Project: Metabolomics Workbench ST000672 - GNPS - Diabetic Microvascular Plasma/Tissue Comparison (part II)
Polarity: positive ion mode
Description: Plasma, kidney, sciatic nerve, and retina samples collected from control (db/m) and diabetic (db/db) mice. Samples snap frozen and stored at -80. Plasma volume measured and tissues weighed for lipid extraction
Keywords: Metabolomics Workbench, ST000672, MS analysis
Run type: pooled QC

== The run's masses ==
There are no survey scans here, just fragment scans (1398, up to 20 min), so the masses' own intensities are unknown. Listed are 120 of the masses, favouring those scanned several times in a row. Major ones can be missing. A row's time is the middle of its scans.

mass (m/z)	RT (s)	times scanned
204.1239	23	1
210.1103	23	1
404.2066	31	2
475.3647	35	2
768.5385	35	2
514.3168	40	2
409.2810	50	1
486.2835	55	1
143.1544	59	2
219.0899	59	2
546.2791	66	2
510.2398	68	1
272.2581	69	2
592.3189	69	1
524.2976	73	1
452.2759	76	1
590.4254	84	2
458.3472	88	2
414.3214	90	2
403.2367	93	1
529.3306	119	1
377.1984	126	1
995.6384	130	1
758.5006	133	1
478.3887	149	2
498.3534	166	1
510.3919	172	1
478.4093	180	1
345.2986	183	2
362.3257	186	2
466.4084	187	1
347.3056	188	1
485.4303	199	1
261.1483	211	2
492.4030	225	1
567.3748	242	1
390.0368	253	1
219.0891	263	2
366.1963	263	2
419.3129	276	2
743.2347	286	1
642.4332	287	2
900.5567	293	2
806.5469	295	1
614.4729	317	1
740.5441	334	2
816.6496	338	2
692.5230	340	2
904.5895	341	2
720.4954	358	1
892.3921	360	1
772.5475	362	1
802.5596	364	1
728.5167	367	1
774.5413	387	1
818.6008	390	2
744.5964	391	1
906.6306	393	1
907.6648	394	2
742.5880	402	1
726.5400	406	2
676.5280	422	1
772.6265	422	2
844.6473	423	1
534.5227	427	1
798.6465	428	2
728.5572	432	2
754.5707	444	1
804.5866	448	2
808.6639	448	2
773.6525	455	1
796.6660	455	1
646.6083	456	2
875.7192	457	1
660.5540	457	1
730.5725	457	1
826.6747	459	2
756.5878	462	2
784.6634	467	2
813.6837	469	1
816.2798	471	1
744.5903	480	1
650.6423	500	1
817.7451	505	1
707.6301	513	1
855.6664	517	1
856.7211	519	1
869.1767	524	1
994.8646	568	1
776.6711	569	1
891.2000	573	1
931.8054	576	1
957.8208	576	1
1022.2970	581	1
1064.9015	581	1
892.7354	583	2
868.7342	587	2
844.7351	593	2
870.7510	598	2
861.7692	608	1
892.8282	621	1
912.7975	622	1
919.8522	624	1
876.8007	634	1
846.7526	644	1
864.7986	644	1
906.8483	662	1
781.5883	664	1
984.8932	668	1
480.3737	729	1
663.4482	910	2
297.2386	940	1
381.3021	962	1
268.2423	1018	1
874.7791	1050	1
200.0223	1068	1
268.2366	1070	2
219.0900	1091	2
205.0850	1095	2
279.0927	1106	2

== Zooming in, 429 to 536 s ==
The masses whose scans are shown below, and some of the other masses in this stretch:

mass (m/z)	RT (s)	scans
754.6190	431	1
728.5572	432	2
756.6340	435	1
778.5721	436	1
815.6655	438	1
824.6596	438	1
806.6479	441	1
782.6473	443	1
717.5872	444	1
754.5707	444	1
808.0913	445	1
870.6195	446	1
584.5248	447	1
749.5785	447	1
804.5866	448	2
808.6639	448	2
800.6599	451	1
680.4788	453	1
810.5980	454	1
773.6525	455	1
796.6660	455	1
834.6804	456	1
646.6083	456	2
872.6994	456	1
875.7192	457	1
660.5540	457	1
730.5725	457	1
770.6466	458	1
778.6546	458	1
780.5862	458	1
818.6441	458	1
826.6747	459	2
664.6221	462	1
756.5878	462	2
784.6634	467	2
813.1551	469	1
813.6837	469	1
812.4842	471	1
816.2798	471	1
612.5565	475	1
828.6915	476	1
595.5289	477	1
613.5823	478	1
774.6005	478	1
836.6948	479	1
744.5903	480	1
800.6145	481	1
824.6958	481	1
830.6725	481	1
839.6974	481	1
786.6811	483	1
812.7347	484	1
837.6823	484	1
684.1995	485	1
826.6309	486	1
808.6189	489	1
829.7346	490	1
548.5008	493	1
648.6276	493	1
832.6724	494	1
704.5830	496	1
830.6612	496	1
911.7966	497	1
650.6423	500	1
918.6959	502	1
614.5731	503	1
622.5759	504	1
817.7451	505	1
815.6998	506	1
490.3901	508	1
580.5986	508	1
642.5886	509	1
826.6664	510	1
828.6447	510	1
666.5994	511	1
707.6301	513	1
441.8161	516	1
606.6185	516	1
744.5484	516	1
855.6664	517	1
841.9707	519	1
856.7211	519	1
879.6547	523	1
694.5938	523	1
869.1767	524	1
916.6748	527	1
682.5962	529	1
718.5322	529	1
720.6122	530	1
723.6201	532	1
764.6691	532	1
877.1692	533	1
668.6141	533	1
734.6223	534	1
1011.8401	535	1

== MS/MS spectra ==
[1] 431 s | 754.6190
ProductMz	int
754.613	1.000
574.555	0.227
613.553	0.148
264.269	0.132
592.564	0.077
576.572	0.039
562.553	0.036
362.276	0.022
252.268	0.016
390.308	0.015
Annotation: [M+H]+ of HexCer 18:1;O2/20:1, C44H83NO8 (rule-based lipid annotation).
Peaks: 252.268 = C17H34N+ | 264.269 = C18H34N+ | 562.553 = C37H72NO2+ | 574.555 = C38H72NO2+ | 576.572 = C38H74NO2+ | 592.564 = C38H74NO3+ | 613.553 = C41H73O3+ | 754.613 = C44H84NO8+ (precursor)

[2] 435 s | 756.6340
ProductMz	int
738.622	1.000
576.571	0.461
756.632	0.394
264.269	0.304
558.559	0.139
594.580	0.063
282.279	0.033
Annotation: Fragments are those of a hexosylceramide. Mass fits HexCer 18:1;O2/20:0, C44H85NO8, as [M+H]+.
Peaks: 264.269 = C18H34N+ | 558.559 = C38H72NO+ | 576.571 = C38H74NO2+ | 594.580 = C38H76NO3+ | 738.622 = C44H84NO7+ | 756.632 = C44H86NO8+ (precursor)

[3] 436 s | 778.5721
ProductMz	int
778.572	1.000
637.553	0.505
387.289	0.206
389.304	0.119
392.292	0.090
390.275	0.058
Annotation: Ion formula C45H81NO7P+; adduct and structure open.

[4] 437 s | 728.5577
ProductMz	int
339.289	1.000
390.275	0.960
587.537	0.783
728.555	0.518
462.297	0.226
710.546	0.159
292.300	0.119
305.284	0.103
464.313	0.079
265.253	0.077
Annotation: Ion formula C41H79NO7P+; adduct and structure open. (p = 1.00). Class: Glycerophospholipids.
Peaks: 265.253 = C18H33O+ | 292.300 = C20H38N+ | 305.284 = C21H37O+ | 339.289 = C21H39O3+ | 390.275 = C20H41NO4P+ | 462.297 = C23H45NO6P+ | 464.313 = C23H47NO6P+ | 587.537 = C39H71O3+ | 710.546 = C41H77NO6P+ | 728.555 = C41H79NO7P+ (precursor)

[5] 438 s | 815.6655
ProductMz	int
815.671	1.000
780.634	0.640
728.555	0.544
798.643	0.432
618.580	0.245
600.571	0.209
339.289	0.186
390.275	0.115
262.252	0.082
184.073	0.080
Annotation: Likely formula C46H88NO7P ([M+NH4]+, ion C46H92N2O7P+). (p = 0.71).
Peaks: 184.073 = C5H15NO4P+ | 262.252 = C18H32N+ | 339.289 = C21H39O3+ | 390.275 = C20H41NO4P+ | 600.571 = C40H74NO2+ | 728.555 = C41H79NO7P+ | 780.634 = C46H87NO6P+ | 798.643 = C46H89NO7P+ | 815.671 = C46H92N2O7P+ (precursor)

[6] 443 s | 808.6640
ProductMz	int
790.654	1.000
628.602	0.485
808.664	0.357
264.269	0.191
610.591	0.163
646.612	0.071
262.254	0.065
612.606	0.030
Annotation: Likely formula C48H89NO8 ([M+H]+, ion C48H90NO8+). (p = 0.99). Class: Sphingolipids.
Peaks: 262.254 = C18H32N+ | 264.269 = C18H34N+ | 610.591 = C42H76NO+ | 628.602 = C42H78NO2+ | 646.612 = C42H80NO3+ | 790.654 = C48H88NO7+ | 808.664 = C48H90NO8+ (precursor)

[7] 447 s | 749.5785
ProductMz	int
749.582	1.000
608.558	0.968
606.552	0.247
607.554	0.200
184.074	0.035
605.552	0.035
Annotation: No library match. Candidate ion formulas, none certain: C40H82N2O8P+, score 0.19. Mass differences fit C2H8NO4P to 608.558.

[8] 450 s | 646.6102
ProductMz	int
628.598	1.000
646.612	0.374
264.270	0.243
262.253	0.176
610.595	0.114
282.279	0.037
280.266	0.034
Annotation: Likely formula C42H79NO3 ([M+H]+, ion C42H80NO3+). (p = 0.99). Class: Sphingolipids.
Peaks: 262.253 = C18H32N+ | 264.270 = C18H34N+ | 610.595 = C42H76NO+ | 628.598 = C42H78NO2+ | 646.612 = C42H80NO3+ (precursor)

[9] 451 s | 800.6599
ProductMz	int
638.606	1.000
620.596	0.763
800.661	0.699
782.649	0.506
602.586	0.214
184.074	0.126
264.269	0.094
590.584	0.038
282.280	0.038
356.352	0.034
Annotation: Likely the lipid HexCer 40:1;O3 (C46H89NO9, [M+H]+). (p = 0.87).
Peaks: 264.269 = C18H34N+ | 602.586 = C40H76NO2+ | 620.596 = C40H78NO3+ | 638.606 = C40H80NO4+ | 782.649 = C46H88NO8+ | 800.661 = C46H90NO9+ (precursor)

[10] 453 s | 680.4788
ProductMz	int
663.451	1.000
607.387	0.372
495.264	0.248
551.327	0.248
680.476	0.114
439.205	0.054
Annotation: Likely Tris(2,4-di-tert-butylphenyl)phosphate, CC(C)(C)c1ccc(OP(=O)(Oc2ccc(C(C)(C)C)cc2C(C)(C)C)Oc2ccc(C(C)(C)C)cc2C(C)(C)C)c(C(C)(C)C)c1 or a close isomer (C42H63O4P, [M+NH4]+). (p = 0.78). Class: Organic phosphoric acids and derivatives.
Ranked candidates for C42H63O4P [M+NH4]+: 37% Tris(2,4-di-tert-butylphenyl)phosphate, CC(C)(C)c1ccc(OP(=O)(Oc2ccc(C(C)(C)C)cc2C(C)(C)C)Oc2ccc(C(C)(C)C)cc2C(C)(C)C)c(C(C)(C)C)c1 | 4% tris(3,5-ditert-butylphenyl) phosphate, CC(C)(C)c1cc(OP(=O)(Oc2cc(C(C)(C)C)cc(C(C)(C)C)c2)Oc2cc(C(C)(C)C)cc(C(C)(C)C)c2)cc(C(C)(C)C)c1 | 59% other
Peaks: 439.205 = C26H32O4P+ | 495.264 = C30H40O4P+ | 551.327 = C34H48O4P+ | 607.387 = C38H56O4P+ | 663.451 = C42H64O4P+ | 680.476 = C42H67NO4P+ (precursor)

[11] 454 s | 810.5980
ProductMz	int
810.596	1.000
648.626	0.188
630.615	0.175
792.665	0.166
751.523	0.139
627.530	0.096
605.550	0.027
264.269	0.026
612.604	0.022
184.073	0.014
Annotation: A weak lead: PC 38:4, C46H84NO8P, [M+H]+. This spectrum alone may not be enough to confirm it. (p = 0.56).
Peaks: 184.073 = C5H15NO4P+ | 264.269 = C18H34N+ | 605.550 = C39H73O4+ | 612.604 = C42H78NO+ | 751.523 = C43H76O8P+ | 810.596 = C46H85NO8P+ (precursor)

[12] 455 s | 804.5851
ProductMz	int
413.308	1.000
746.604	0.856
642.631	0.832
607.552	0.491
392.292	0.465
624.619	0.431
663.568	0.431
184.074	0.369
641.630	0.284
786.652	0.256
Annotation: Ion formula probably C47H83NO7P+. (p = 0.80). Class: Glycerophospholipids.
Peaks: 184.074 = C5H15NO4P+ | 392.292 = C20H43NO4P+

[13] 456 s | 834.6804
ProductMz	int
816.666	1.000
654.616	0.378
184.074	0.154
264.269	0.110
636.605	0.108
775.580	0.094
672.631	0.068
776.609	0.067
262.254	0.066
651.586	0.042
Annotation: A weak lead: HexCer 44:4;O2, C50H91NO8, [M+H]+. (p = 0.51).
Peaks: 262.254 = C18H32N+ | 264.269 = C18H34N+ | 636.605 = C44H78NO+ | 654.616 = C44H80NO2+ | 672.631 = C44H82NO3+ | 776.609 = C46H82NO8+ | 816.666 = C50H90NO7+

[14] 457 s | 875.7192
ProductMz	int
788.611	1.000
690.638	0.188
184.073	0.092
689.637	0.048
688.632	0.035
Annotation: Ion formula probably C49H100N2O8P+.

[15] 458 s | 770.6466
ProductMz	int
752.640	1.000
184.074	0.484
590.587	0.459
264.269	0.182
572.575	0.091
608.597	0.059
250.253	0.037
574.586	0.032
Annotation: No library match. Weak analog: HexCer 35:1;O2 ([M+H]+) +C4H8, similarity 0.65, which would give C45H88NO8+. Formula: undetermined. Mass differences fit H2O to 752.640, C6H12O6 to 590.587.

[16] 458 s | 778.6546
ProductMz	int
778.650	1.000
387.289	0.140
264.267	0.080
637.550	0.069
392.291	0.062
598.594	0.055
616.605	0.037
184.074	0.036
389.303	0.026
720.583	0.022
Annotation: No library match. Formula: undetermined. Mass differences fit C6H10O5 to 616.605, C6H12O6 to 598.594.

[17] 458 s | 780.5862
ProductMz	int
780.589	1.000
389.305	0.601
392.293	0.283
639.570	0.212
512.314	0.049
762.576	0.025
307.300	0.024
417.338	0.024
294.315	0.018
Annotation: A weak lead: PE O-40:5, C45H82NO7P, [M+H]+. (p = 0.52).
Peaks: 307.300 = C21H39O+ | 389.305 = C25H41O3+ | 512.314 = C27H47NO6P+ | 639.570 = C43H75O3+ | 762.576 = C45H81NO6P+ | 780.589 = C45H83NO7P+ (precursor)

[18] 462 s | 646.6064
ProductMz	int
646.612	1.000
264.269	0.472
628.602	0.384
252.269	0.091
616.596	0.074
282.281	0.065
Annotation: A weak lead: Cer 42:3;O2, C42H79NO3, [M+H]+. (p = 0.53).
Peaks: 252.269 = C17H34N+ | 264.269 = C18H34N+ | 282.281 = C18H36NO+ | 628.602 = C42H78NO2+ | 646.612 = C42H80NO3+ (precursor)

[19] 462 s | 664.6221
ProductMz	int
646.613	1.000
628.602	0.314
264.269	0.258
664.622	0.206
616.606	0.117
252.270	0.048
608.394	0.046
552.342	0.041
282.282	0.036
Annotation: A weak lead: Cer 42:2;O3, C42H81NO4, [M+H]+. (p = 0.51).
Peaks: 252.270 = C17H34N+ | 264.269 = C18H34N+ | 616.606 = C41H78NO2+ | 628.602 = C42H78NO2+ | 646.613 = C42H80NO3+ | 664.622 = C42H82NO4+ (precursor)

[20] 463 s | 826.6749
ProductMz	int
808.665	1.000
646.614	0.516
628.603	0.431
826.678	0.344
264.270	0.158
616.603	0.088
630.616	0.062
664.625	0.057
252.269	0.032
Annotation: Likely formula C48H91NO9 ([M+H]+, ion C48H92NO9+). (p = 0.99).
Peaks: 264.270 = C18H34N+ | 616.603 = C41H78NO2+ | 628.603 = C42H78NO2+ | 630.616 = C42H80NO2+ | 646.614 = C42H80NO3+ | 664.625 = C42H82NO4+ | 808.665 = C48H90NO8+ | 826.678 = C48H92NO9+ (precursor)

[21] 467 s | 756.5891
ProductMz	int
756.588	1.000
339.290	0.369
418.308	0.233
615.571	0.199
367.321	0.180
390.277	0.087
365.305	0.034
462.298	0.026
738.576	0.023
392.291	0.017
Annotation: Likely formula C43H82NO7P ([M+H]+, ion C43H83NO7P+). (p = 0.99). Class: Glycerophospholipids.
Peaks: 339.290 = C21H39O3+ | 365.305 = C23H41O3+ | 367.321 = C23H43O3+ | 392.291 = C20H43NO4P+ | 418.308 = C22H45NO4P+ | 462.298 = C23H45NO6P+ | 615.571 = C41H75O3+ | 738.576 = C43H81NO6P+ | 756.588 = C43H83NO7P+ (precursor)

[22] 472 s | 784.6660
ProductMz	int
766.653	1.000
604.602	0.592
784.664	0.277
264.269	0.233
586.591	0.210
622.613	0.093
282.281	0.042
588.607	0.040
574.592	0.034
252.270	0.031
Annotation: Likely formula C46H89NO8 ([M+H]+, ion C46H90NO8+). (p = 1.00). Class: Sphingolipids.
Peaks: 264.269 = C18H34N+ | 282.281 = C18H36NO+ | 586.591 = C40H76NO+ | 588.607 = C40H78NO+ | 604.602 = C40H78NO2+ | 622.613 = C40H80NO3+ | 766.653 = C46H88NO7+ | 784.664 = C46H90NO8+ (precursor)

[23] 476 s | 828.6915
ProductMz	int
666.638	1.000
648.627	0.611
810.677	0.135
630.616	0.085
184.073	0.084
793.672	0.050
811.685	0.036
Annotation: Likely formula C48H93NO9 ([M+H]+, ion C48H94NO9+). (p = 0.98).
Peaks: 630.616 = C42H80NO2+ | 648.627 = C42H82NO3+ | 666.638 = C42H84NO4+ | 810.677 = C48H92NO8+

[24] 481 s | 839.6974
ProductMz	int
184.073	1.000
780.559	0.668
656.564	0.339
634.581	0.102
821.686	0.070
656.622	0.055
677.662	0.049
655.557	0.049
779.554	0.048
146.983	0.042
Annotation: Likely formula C49H95N2O6P ([M+H]+, ion C49H96N2O6P+). (p = 0.79).
Peaks: 184.073 = C5H15NO4P+ | 821.686 = C49H94N2O5P+

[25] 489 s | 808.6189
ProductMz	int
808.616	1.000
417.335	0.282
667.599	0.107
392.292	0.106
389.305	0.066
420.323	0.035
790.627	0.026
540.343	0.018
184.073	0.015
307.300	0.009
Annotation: Ion formula C47H87NO7P+; adduct and structure open. (p = 0.99).
Peaks: 184.073 = C5H15NO4P+ | 389.305 = C25H41O3+ | 417.335 = C27H45O3+ | 540.343 = C29H51NO6P+ | 808.616 = C47H87NO7P+ (precursor)

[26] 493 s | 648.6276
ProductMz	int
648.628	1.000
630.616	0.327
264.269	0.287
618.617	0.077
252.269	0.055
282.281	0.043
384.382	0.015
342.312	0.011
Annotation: ceramide; Cer 18:1;O2/24:1; C42H81NO3; [M+H]+.
Peaks: 252.269 = C17H34N+ | 264.269 = C18H34N+ | 282.281 = C18H36NO+ | 384.382 = C24H50NO2+ | 618.617 = C41H80NO2+ | 630.616 = C42H80NO2+ | 648.628 = C42H82NO3+ (precursor)

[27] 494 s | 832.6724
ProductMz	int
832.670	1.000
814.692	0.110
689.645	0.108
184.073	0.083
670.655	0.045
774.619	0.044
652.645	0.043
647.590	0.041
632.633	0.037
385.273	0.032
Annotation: [M+H]+ of PC 39:0, C47H94NO8P (rule-based lipid annotation). Sum composition; the individual chains are not resolved.
Peaks: 184.073 = C5H15NO4P+ | 632.633 = C42H82NO2+ | 652.645 = C45H82NO+ | 689.645 = C45H85O4+

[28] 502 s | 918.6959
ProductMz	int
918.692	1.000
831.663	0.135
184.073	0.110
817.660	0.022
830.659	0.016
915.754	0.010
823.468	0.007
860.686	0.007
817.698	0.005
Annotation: Level 3: PC 46:6 | C54H96NO8P | [M+H]+.
Peaks: 184.073 = C5H15NO4P+ | 831.663 = C51H92O6P+ | 860.686 = C52H95NO6P+ | 918.692 = C54H97NO8P+ (precursor)

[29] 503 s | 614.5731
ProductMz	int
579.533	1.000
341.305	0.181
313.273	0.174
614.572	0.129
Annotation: Likely formula C37H72O5 ([M+NH4]+, ion C37H76NO5+). (p = 0.87).
Peaks: 313.273 = C19H37O3+ | 341.305 = C21H41O3+ | 579.533 = C37H71O4+ | 614.572 = C37H76NO5+ (precursor)

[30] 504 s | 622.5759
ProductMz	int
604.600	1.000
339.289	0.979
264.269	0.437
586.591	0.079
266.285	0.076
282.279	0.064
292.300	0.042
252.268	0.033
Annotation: Ion formula C39H76NO4+; adduct and structure open. (p = 0.98). Class: Glycerolipids.
Peaks: 264.269 = C18H34N+ | 266.285 = C18H36N+ | 282.279 = C18H36NO+ | 292.300 = C20H38N+ | 339.289 = C21H39O3+

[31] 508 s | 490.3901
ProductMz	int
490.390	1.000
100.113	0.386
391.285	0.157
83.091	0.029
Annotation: Likely formula C30H51NO4 ([M+H]+, ion C30H52NO4+). (p = 0.87).
Peaks: 100.113 = C6H14N+ | 391.285 = C24H39O4+ | 490.390 = C30H52NO4+ (precursor)

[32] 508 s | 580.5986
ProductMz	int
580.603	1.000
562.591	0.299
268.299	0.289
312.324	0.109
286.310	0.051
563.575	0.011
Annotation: Likely formula C38H77NO2 ([M+H]+, ion C38H78NO2+). (p = 0.99).
Ranked candidates for C38H77NO2 [M+H]+: 29% N-[(2S,3R)-3-hydroxyoctadecan-2-yl]icosanamide, CCCCCCCCCCCCCCCCCCCC(=O)NC(C)C(O)CCCCCCCCCCCCCCC | 10% N-(1-hydroxyoctadecan-2-yl)icosanamide, CCCCCCCCCCCCCCCCCCCC(=O)NC(CO)CCCCCCCCCCCCCCCC | 61% other
Peaks: 268.299 = C18H38N+ | 286.310 = C18H40NO+ | 312.324 = C20H42NO+ | 562.591 = C38H76NO+ | 580.603 = C38H78NO2+ (precursor)

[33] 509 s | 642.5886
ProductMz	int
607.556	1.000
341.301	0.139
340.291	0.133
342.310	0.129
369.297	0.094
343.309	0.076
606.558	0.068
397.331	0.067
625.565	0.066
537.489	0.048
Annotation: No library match. Candidate ion formulas, none certain: C41H76N3O2+, score 0.62. Assuming C41H76N3O2+: fragments: 625.565 C41H73N2O2+, 607.556 C41H71N2O+, 343.309 C23H39N2+, 342.310 C19H40N3O2+. Mass differences fit H2O + NH3 to 607.556.

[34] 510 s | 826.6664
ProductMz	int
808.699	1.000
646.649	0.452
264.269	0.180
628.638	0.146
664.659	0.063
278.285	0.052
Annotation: Ion formula probably C48H93NO7P+. This ion alone may not settle the call.

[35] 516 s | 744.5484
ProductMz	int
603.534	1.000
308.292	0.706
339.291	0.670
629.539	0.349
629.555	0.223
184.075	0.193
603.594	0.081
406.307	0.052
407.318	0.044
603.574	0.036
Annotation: Ion formula C41H79NO8P+; adduct and structure open. (p = 0.96). Class: Glycerophospholipids.
Peaks: 339.291 = C21H39O3+ | 406.307 = C21H45NO4P+ | 407.318 = C25H43O4+ | 603.534 = C39H71O4+

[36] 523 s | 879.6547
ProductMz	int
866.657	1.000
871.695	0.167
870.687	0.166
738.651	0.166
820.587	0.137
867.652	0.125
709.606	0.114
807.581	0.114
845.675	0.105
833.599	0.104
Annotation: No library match. Formula: undetermined. Mass differences fit H2S to 845.675, C3H9N to 820.587.

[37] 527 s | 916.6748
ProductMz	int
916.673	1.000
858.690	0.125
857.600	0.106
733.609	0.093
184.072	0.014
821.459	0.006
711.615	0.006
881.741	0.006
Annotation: Ion formula probably C52H96NNaO8P+. This ion alone may not settle the call. (p = 0.65).
Peaks: 857.600 = C49H87NaO8P+ | 916.673 = C52H96NNaO8P+ (precursor)

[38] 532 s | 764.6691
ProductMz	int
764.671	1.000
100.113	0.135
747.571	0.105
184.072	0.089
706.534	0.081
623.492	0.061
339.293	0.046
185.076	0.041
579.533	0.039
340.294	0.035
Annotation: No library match. Formula: undetermined. Low-mass fragments fit 100.113 C6H14N+.

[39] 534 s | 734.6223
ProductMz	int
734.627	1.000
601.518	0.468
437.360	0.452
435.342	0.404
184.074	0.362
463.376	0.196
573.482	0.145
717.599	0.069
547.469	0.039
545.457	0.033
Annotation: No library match. Candidate ion formulas, none certain: C43H85NNaO6+, score 0.09. Mass differences fit NH3 to 717.599.

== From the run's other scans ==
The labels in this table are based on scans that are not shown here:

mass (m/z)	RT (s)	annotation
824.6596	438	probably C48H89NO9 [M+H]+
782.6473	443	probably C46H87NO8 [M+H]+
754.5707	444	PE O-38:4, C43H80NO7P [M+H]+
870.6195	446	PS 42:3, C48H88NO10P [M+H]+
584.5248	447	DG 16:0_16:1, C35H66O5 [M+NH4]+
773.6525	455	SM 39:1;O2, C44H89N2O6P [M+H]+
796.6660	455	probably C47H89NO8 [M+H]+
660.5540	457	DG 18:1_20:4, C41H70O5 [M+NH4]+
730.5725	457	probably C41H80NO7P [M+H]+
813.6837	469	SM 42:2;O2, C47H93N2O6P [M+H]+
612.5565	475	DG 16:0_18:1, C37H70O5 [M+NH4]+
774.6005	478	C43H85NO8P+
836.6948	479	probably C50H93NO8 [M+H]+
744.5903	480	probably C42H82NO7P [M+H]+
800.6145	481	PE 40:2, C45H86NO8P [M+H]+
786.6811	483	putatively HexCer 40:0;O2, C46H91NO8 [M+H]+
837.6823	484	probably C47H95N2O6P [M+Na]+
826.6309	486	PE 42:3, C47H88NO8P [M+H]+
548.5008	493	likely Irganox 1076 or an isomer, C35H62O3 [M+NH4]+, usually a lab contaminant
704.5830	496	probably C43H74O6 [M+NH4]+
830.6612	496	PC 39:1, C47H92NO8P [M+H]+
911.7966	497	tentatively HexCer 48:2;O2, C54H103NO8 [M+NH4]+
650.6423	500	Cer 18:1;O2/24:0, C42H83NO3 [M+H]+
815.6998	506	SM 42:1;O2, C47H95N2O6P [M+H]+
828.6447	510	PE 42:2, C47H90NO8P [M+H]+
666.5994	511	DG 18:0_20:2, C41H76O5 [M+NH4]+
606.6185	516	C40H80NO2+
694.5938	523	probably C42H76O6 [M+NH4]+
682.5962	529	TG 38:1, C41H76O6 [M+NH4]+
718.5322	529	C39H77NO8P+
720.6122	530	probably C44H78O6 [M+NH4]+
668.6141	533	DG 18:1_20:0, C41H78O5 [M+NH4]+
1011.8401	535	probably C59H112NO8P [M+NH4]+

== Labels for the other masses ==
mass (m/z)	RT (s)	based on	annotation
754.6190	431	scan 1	HexCer 18:1;O2/20:1, C44H83NO8 [M+H]+
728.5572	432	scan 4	C41H79NO7P+
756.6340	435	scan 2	HexCer 18:1;O2/20:0, C44H85NO8 [M+H]+
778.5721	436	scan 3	probably C45H81NO7P+
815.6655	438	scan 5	probably C46H88NO7P [M+NH4]+
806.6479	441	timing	probably [M+H-H2O]+ of the molecule that gives 824.6596 (C48H89NO9)
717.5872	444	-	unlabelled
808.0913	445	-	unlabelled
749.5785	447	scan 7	unlabelled
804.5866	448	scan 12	tentatively C47H83NO7P+
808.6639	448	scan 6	probably C48H89NO8 [M+H]+
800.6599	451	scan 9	likely HexCer 40:1;O3, C46H89NO9 [M+H]+
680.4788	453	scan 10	likely Tris(2,4-di-tert-butylphenyl)phosphate or an isomer, C42H63O4P [M+NH4]+, usually a lab contaminant
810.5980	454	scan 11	tentatively PC 38:4, C46H84NO8P [M+H]+
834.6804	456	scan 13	tentatively HexCer 44:4;O2, C50H91NO8 [M+H]+
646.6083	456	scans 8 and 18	tentatively Cer 42:3;O2, C42H79NO3 [M+H]+
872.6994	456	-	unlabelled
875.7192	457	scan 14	tentatively C49H100N2O8P+
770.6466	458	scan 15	unlabelled
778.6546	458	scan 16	unlabelled
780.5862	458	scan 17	tentatively PE O-40:5, C45H82NO7P [M+H]+
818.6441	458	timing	probably [M+Na]+ of the molecule that gives 796.6660 (C47H89NO8)
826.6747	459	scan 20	probably C48H91NO9 [M+H]+
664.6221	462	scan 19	tentatively Cer 42:2;O3, C42H81NO4 [M+H]+
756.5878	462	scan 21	probably C43H82NO7P [M+H]+
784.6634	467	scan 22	probably C46H89NO8 [M+H]+
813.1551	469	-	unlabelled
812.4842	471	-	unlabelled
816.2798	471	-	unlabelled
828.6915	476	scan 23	probably C48H93NO9 [M+H]+
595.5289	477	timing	probably [M+H]+ of the molecule that gives 612.5565 (DG 16:0_18:1)
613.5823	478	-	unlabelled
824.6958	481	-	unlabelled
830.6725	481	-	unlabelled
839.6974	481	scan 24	probably C49H95N2O6P [M+H]+
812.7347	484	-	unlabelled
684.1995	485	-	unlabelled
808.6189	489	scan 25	C47H87NO7P+
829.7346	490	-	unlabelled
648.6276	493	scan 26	Cer 18:1;O2/24:1, C42H81NO3 [M+H]+
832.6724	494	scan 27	PC 39:0, C47H94NO8P [M+H]+
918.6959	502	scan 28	PC 46:6, C54H96NO8P [M+H]+
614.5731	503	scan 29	probably C37H72O5 [M+NH4]+
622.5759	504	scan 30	C39H76NO4+
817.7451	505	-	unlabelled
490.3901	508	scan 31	probably C30H51NO4 [M+H]+
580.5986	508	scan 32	probably C38H77NO2 [M+H]+
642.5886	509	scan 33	unlabelled
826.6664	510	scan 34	tentatively C48H93NO7P+
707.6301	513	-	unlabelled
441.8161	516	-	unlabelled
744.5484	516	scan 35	C41H79NO8P+
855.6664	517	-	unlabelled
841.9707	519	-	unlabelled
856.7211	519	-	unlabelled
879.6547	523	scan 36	unlabelled
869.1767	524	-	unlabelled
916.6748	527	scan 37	tentatively C52H96NNaO8P+
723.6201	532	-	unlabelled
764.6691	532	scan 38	unlabelled
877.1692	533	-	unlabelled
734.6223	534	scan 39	unlabelled

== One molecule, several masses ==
- At 438 s, 2 masses probably come from one molecule, C48H89NO9: 824.6596 [M+H]+ and 806.6479 [M+H-H2O]+.
- At 455 s, 2 masses probably come from one molecule, C47H89NO8: 796.6660 [M+H]+ and 818.6441 [M+Na]+.
- At 475 s, 2 masses probably come from one molecule, DG 16:0_18:1 (C37H70O5): 612.5565 [M+NH4]+ and 595.5289 [M+H]+.